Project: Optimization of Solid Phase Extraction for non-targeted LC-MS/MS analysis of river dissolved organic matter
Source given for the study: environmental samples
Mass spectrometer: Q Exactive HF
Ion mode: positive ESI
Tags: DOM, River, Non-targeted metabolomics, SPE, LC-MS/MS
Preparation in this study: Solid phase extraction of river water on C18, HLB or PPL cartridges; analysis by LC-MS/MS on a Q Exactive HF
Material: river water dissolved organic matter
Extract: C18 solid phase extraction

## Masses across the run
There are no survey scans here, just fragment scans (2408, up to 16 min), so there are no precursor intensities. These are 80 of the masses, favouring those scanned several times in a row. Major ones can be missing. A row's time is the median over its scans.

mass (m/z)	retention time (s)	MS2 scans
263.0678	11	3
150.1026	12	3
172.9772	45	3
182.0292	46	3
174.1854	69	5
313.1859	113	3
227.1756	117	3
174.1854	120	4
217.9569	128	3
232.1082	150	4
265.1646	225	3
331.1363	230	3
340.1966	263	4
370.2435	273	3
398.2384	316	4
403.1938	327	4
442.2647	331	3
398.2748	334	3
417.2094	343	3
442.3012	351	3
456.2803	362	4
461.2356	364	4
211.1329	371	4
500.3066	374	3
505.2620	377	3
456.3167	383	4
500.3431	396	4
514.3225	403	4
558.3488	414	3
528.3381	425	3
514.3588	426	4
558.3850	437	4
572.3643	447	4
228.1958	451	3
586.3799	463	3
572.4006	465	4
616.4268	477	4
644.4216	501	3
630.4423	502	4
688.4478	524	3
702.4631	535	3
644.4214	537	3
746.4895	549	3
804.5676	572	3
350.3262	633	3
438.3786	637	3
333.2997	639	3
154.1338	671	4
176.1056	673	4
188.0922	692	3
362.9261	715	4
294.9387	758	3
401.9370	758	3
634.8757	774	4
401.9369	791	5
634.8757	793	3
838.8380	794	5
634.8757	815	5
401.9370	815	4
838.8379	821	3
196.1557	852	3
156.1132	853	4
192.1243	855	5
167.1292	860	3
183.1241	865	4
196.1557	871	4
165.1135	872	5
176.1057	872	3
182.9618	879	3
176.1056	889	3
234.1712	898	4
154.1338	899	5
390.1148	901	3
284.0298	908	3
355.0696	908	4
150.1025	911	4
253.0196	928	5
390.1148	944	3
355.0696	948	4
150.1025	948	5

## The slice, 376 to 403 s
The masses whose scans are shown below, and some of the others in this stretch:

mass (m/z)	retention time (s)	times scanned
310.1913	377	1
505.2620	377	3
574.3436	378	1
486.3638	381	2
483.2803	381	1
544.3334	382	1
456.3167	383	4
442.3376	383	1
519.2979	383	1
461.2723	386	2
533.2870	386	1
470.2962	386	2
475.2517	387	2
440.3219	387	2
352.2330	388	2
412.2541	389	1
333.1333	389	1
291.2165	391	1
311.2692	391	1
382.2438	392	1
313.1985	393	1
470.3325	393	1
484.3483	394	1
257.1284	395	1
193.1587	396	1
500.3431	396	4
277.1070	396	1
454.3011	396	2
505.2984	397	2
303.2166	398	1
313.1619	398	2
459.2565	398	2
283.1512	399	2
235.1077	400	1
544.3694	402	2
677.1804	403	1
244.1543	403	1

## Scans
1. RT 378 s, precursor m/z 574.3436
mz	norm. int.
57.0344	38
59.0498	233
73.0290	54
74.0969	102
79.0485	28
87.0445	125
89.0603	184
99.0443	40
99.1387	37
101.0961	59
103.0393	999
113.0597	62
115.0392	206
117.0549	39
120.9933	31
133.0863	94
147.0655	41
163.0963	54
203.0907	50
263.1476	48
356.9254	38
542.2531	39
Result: Likely formula C25H48O13 ([M+NH4]+, ion C25H52NO13+). (p = 0.98).
Annotated peaks: 59.0498 C3H7O+; 73.0290 C3H5O2+; 87.0445 C4H7O2+; 89.0603 C4H9O2+; 99.0443 C5H7O2+; 101.0961 C6H13O+; 103.0393 C4H7O3+; 113.0597 C6H9O2+; 115.0392 C5H7O3+; 133.0863 C6H13O3+; 147.0655 C6H11O4+; 163.0963 C7H15O4+; 203.0907 C9H15O5+

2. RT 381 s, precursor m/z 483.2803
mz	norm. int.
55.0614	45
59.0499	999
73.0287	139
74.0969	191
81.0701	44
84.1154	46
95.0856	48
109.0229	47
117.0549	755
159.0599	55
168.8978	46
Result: The ion is C22H43O11+. This ion alone may not settle the call. (p = 0.92).
Annotated peaks: 59.0499 C3H7O+; 73.0287 C3H5O2+; 81.0701 C6H9+; 95.0856 C7H11+; 117.0549 C5H9O3+

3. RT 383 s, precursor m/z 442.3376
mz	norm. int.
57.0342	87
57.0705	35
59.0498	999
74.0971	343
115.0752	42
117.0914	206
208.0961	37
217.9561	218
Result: The ion is C21H48NO8+. (p = 0.93). Class: Organooxygen compounds.
Annotated peaks: 57.0342 C3H5O+; 59.0498 C3H7O+; 115.0752 C6H11O2+; 117.0914 C6H13O2+

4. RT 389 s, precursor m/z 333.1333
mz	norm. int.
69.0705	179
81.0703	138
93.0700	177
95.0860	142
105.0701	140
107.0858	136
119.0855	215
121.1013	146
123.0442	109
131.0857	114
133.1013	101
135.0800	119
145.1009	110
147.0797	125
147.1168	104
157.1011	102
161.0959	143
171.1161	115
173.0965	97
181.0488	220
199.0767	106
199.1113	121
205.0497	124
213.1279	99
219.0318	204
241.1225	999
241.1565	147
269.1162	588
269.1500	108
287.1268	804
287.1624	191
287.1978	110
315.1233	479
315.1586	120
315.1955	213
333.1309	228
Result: Likely formula C18H20O6 ([M+H]+, ion C18H21O6+). (p = 0.80).
Annotated peaks: 69.0705 C5H9+; 81.0703 C6H9+; 93.0700 C7H9+; 95.0860 C7H11+; 105.0701 C8H9+; 107.0858 C8H11+; 119.0855 C9H11+; 121.1013 C9H13+; 123.0442 C7H7O2+; 131.0857 C10H11+; 133.1013 C10H13+; 135.0800 C9H11O+ (C9H10O5 lost); 145.1009 C11H13+ (C7H8O6 lost); 147.0797 C10H11O+ (C8H10O5 lost); 147.1168 C11H15+ (C7H6O6 lost); 157.1011 C12H13+ (C6H8O6 lost); 161.0959 C11H13O+ (C7H8O5 lost); 171.1161 C13H15+ (C5H6O6 lost); 173.0965 C12H13O+ (C6H8O5 lost); 199.1113 C14H15O+ (C4H6O5 lost); 205.0497 C11H9O4+ (C7H12O2 lost); 213.1279 C15H17O+ (C3H4O5 lost); 241.1225 C16H17O2+ (C2H4O4 lost); 315.1233 C18H19O5+ (H2O lost); 333.1309 C18H21O6+ (precursor)

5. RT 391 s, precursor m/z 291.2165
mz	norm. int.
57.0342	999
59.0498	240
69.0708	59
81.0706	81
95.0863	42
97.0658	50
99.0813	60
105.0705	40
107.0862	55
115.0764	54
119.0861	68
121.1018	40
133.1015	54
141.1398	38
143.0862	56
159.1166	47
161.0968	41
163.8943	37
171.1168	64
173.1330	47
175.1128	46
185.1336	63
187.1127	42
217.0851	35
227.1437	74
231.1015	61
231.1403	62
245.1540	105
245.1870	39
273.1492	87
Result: Likely formula C15H30O5 ([M+H]+, ion C15H31O5+). (p = 0.91).
Annotated peaks: 57.0342 C3H5O+; 59.0498 C3H7O+; 69.0708 C5H9+; 81.0706 C6H9+; 95.0863 C7H11+; 97.0658 C6H9O+; 99.0813 C6H11O+ (C9H20O4 lost); 105.0705 C8H9+; 107.0862 C8H11+; 115.0764 C6H11O2+ (C9H20O3 lost); 119.0861 C9H11+; 121.1018 C9H13+; 133.1015 C10H13+; 143.0862 C11H11+; 159.1166 C12H15+; 173.1330 C13H17+; 175.1128 C12H15O+
Candidates for C15H30O5 [M+H]+, with the chance of each: C=CCOCC(C)OCC(C)OCC(C)OCC(C)O, p=32%; not listed, p=68%

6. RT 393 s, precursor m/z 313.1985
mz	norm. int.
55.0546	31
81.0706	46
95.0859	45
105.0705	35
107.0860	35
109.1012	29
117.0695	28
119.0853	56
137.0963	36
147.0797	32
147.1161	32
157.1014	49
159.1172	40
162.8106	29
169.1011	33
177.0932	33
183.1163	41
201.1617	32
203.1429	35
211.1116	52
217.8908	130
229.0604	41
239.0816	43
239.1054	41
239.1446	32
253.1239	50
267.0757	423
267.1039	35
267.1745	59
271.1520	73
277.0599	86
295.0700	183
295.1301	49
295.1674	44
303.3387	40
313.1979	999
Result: Comes out with scan 5, and together they fit one molecule, C15H30O5, as [M+H]+ there and [M+Na]+ here. So this ion is probably C15H30NaO5+.

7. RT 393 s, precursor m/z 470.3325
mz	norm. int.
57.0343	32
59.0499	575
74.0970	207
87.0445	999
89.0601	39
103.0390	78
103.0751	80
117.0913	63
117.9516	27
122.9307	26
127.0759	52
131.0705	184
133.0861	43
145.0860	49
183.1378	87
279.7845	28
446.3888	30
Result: Best ion formula, uncertain: C22H48NO9+. (p = 0.83).
Annotated peaks: 59.0499 C3H7O+; 87.0445 C4H7O2+; 103.0390 C4H7O3+; 103.0751 C5H11O2+; 117.0913 C6H13O2+; 127.0759 C7H11O2+; 131.0705 C6H11O3+; 133.0861 C6H13O3+; 145.0860 C7H13O3+; 183.1378 C11H19O2+

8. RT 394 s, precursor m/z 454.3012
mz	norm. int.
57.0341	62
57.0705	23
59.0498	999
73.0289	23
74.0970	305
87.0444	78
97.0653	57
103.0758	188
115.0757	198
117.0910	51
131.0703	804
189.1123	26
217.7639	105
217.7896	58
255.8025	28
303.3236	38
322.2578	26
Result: Best ion formula, uncertain: C21H44NO9+. (p = 0.64).
Annotated peaks: 57.0341 C3H5O+; 59.0498 C3H7O+; 87.0444 C4H7O2+; 97.0653 C6H9O+; 103.0758 C5H11O2+; 115.0757 C6H11O2+; 117.0910 C6H13O2+; 131.0703 C6H11O3+

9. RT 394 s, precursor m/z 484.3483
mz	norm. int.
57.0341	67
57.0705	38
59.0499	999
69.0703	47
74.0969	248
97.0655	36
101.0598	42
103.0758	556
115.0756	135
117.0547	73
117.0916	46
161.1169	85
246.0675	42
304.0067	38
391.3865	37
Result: Best ion formula, uncertain: C23H50NO9+. (p = 0.57).
Annotated peaks: 57.0341 C3H5O+; 59.0499 C3H7O+; 69.0703 C5H9+; 101.0598 C5H9O2+; 103.0758 C5H11O2+; 115.0756 C6H11O2+; 117.0547 C5H9O3+; 117.0916 C6H13O2+; 161.1169 C8H17O3+

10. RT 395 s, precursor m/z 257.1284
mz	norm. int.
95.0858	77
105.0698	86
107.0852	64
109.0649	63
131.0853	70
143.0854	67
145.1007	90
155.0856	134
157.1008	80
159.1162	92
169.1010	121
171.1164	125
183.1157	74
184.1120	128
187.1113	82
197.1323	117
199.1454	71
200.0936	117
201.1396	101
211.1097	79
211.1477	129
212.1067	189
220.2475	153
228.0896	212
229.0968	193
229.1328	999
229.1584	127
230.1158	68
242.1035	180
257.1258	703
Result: Precursor loses CO to 229.1328, C2H4 to 229.0968, CH3NO to 212.1067. Fragments with one fitting formula: 169.1010 C13H13+, 155.0856 C12H11+, 143.0854 C11H11+, 131.0853 C10H11+, 109.0649 C7H9O+, 107.0852 C8H11+, 105.0698 C8H9+, 95.0858 C7H11+.

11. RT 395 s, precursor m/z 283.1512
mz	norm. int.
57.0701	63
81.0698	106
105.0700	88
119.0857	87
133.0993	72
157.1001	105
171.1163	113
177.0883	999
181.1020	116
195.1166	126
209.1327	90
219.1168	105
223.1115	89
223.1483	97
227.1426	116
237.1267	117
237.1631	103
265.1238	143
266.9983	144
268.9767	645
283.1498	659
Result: Fragments with one fitting formula: 119.0857 C9H11+, 105.0700 C8H9+, 81.0698 C6H9+, 57.0701 C4H9+.

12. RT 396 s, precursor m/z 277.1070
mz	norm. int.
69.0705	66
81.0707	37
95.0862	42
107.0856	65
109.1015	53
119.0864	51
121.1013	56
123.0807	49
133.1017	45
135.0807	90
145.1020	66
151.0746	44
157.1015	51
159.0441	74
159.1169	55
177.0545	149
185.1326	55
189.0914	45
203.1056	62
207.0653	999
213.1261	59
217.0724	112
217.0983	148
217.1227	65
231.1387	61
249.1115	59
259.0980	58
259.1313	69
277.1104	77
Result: The ion is C15H17O5+. (p = 1.00). Class: Isocoumarans.
Annotated peaks: 69.0705 C5H9+; 95.0862 C7H11+ (C8H6O5 lost); 107.0856 C8H11+ (C7H6O5 lost); 109.1015 C8H13+ (C7H4O5 lost); 119.0864 C9H11+ (C6H6O5 lost); 121.1013 C9H13+ (C6H4O5 lost); 123.0807 C8H11O+ (C7H6O4 lost); 133.1017 C10H13+ (C5H4O5 lost); 135.0807 C9H11O+ (C6H6O4 lost); 145.1020 C11H13+ (C4H4O5 lost); 151.0746 C9H11O2+ (C6H6O3 lost); 157.1015 C12H13+ (C3H4O5 lost); 159.0441 C10H7O2+ (C5H10O3 lost); 159.1169 C12H15+ (C3H2O5 lost); 177.0545 C10H9O3+ (C5H8O2 lost); 189.0914 C12H13O2+ (C3H4O3 lost); 207.0653 C11H11O4+ (C4H6O lost); 249.1115 C14H17O4+ (CO lost); 277.1104 C15H17O5+ (precursor)

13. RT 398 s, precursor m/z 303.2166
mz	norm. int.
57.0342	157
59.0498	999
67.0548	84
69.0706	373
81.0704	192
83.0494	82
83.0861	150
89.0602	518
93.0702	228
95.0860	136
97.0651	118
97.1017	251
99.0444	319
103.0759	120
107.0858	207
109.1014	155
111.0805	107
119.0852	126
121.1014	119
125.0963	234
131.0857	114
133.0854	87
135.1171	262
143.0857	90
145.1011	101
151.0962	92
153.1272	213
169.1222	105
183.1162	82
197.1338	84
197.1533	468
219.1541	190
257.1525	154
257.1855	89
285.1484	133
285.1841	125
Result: Best ion formula, uncertain: C16H31O5+. (p = 0.84).
Annotated peaks: 57.0342 C3H5O+; 59.0498 C3H7O+; 67.0548 C5H7+; 69.0706 C5H9+; 81.0704 C6H9+; 83.0494 C5H7O+; 83.0861 C6H11+; 89.0602 C4H9O2+; 93.0702 C7H9+; 95.0860 C7H11+; 97.0651 C6H9O+; 97.1017 C7H13+; 99.0444 C5H7O2+; 103.0759 C5H11O2+; 107.0858 C8H11+; 109.1014 C8H13+ (C8H18O5 lost); 111.0805 C7H11O+ (C9H20O4 lost); 119.0852 C9H11+; 121.1014 C9H13+; 125.0963 C8H13O+ (C8H18O4 lost); 131.0857 C10H11+; 133.0854 C6H13O3+ (C10H18O2 lost); 135.1171 C10H15+; 143.0857 C11H11+; 145.1011 C11H13+; 151.0962 C6H15O4+ (C10H16O lost); 153.1272 C10H17O+ (C6H14O4 lost); 169.1222 C10H17O2+ (C6H14O3 lost); 197.1533 C12H21O2+ (C4H10O3 lost)
Candidates for C16H30O5 [M+H]+, with the chance of each: C=CCCCCCCCC(=O)OCCOCCOCCO (in silico), p=10%; not listed, p=90%

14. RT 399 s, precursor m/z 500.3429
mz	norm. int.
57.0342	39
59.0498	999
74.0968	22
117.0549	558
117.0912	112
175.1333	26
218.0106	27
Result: Likely formula C23H46O10 ([M+NH4]+, ion C23H50NO10+). (p = 0.85).
Annotated peaks: 59.0498 C3H7O+; 117.0549 C5H9O3+; 117.0912 C6H13O2+
Candidates for C23H46O10 [M+NH4]+, with the chance of each: CC(O)COC(C)COC(C)COC(C)COC(C)COC(C)COC(C)COCC(=O)O (in silico), p=14%; CC(CO)OCC(C)OCC(C)OCC(C)OCC(C)OCC(C)OCC(C)OCC(=O)O (in silico), p=4%; not listed, p=82%

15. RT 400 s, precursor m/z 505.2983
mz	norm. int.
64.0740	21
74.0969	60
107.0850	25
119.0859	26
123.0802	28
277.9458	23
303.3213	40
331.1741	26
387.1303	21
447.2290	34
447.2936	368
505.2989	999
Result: Comes out with scan 14, and together they fit one molecule, C23H46O10, as [M+NH4]+ there and [M+Na]+ here. That would make the ion C23H46NaO10+.
Annotated peaks: 107.0850 C8H11+; 119.0859 C9H11+; 123.0802 C8H11O+; 331.1741 C14H28NaO7+ (C9H18O3 lost); 447.2936 C21H44NaO8+ (C2H2O2 lost); 505.2989 C23H46NaO10+ (precursor)
Candidates for C23H46O10 [M+Na]+, with the chance of each: CCCCCCCOCCOCCOCCOCCOCCOCCOCCOCC(=O)O, p=25%; CCCCCCOCCOCCOCCOCCOCCOCCOCCOCCC(=O)O, p=23%; not listed, p=52%

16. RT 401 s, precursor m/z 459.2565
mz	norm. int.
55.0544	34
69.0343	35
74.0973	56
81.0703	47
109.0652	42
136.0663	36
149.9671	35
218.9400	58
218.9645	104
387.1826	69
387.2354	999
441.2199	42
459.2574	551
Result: Candidate ion formulas, none certain: C27H39O4S+ 0.16; C21H40NaO9+ 0.14.

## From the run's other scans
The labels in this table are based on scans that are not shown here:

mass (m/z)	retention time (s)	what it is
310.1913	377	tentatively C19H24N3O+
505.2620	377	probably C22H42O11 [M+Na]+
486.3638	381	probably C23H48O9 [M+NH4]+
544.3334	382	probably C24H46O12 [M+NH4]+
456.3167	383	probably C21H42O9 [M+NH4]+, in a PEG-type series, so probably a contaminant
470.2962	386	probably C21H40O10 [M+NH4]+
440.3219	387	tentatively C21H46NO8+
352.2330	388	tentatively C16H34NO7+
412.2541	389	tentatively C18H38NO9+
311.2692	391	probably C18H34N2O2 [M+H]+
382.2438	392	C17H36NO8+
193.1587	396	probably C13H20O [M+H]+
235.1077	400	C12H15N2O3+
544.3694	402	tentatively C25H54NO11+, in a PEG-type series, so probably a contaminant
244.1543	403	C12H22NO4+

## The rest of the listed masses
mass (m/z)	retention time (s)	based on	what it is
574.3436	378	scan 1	probably C25H48O13 [M+NH4]+
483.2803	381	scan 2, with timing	probably [M+H]+ of the molecule that gives 505.2620 (C22H42O11)
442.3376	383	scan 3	C21H48NO8+
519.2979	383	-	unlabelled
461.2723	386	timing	probably [M+Na]+ of the molecule that gives 456.3167 (C21H42O9), in a PEG-type series, so probably a contaminant
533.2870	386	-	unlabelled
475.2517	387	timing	probably [M+Na]+ of the molecule that gives 470.2962 (C21H40O10)
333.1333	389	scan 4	probably C18H20O6 [M+H]+
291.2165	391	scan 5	probably C15H30O5 [M+H]+
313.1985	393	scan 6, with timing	probably [M+Na]+ of the molecule that gives 291.2165 (C15H30O5)
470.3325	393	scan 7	tentatively C22H48NO9+
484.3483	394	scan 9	tentatively C23H50NO9+
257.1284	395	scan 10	unlabelled
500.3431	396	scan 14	probably C23H46O10 [M+NH4]+, in a PEG-type series, so probably a contaminant
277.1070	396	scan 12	C15H17O5+
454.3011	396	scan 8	tentatively C21H44NO9+
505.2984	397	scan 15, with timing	probably [M+Na]+ of the molecule that gives 500.3431 (C23H46O10), in a PEG-type series, so probably a contaminant
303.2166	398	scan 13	tentatively C16H31O5+
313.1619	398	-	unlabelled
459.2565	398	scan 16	unlabelled
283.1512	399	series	probably a PEG-type polymer or detergent, one of a series 44.026 Da apart in neutral mass
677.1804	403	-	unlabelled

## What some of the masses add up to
- At 377 s, 2 masses probably come from one molecule, C22H42O11: 505.2620 [M+Na]+ and 483.2803 [M+H]+.
- At 383 s, 2 masses probably come from one molecule, C21H42O9, in a PEG-type series, so probably a contaminant: 456.3167 [M+NH4]+ and 461.2723 [M+Na]+.
- At 386 s, 2 masses probably come from one molecule, C21H40O10: 470.2962 [M+NH4]+ and 475.2517 [M+Na]+.
- At 391 s, 2 masses probably come from one molecule, C15H30O5: 291.2165 [M+H]+ and 313.1985 [M+Na]+.
- At 396 s, 2 masses probably come from one molecule, C23H46O10, in a PEG-type series, so probably a contaminant: 500.3431 [M+NH4]+ and 505.2984 [M+Na]+.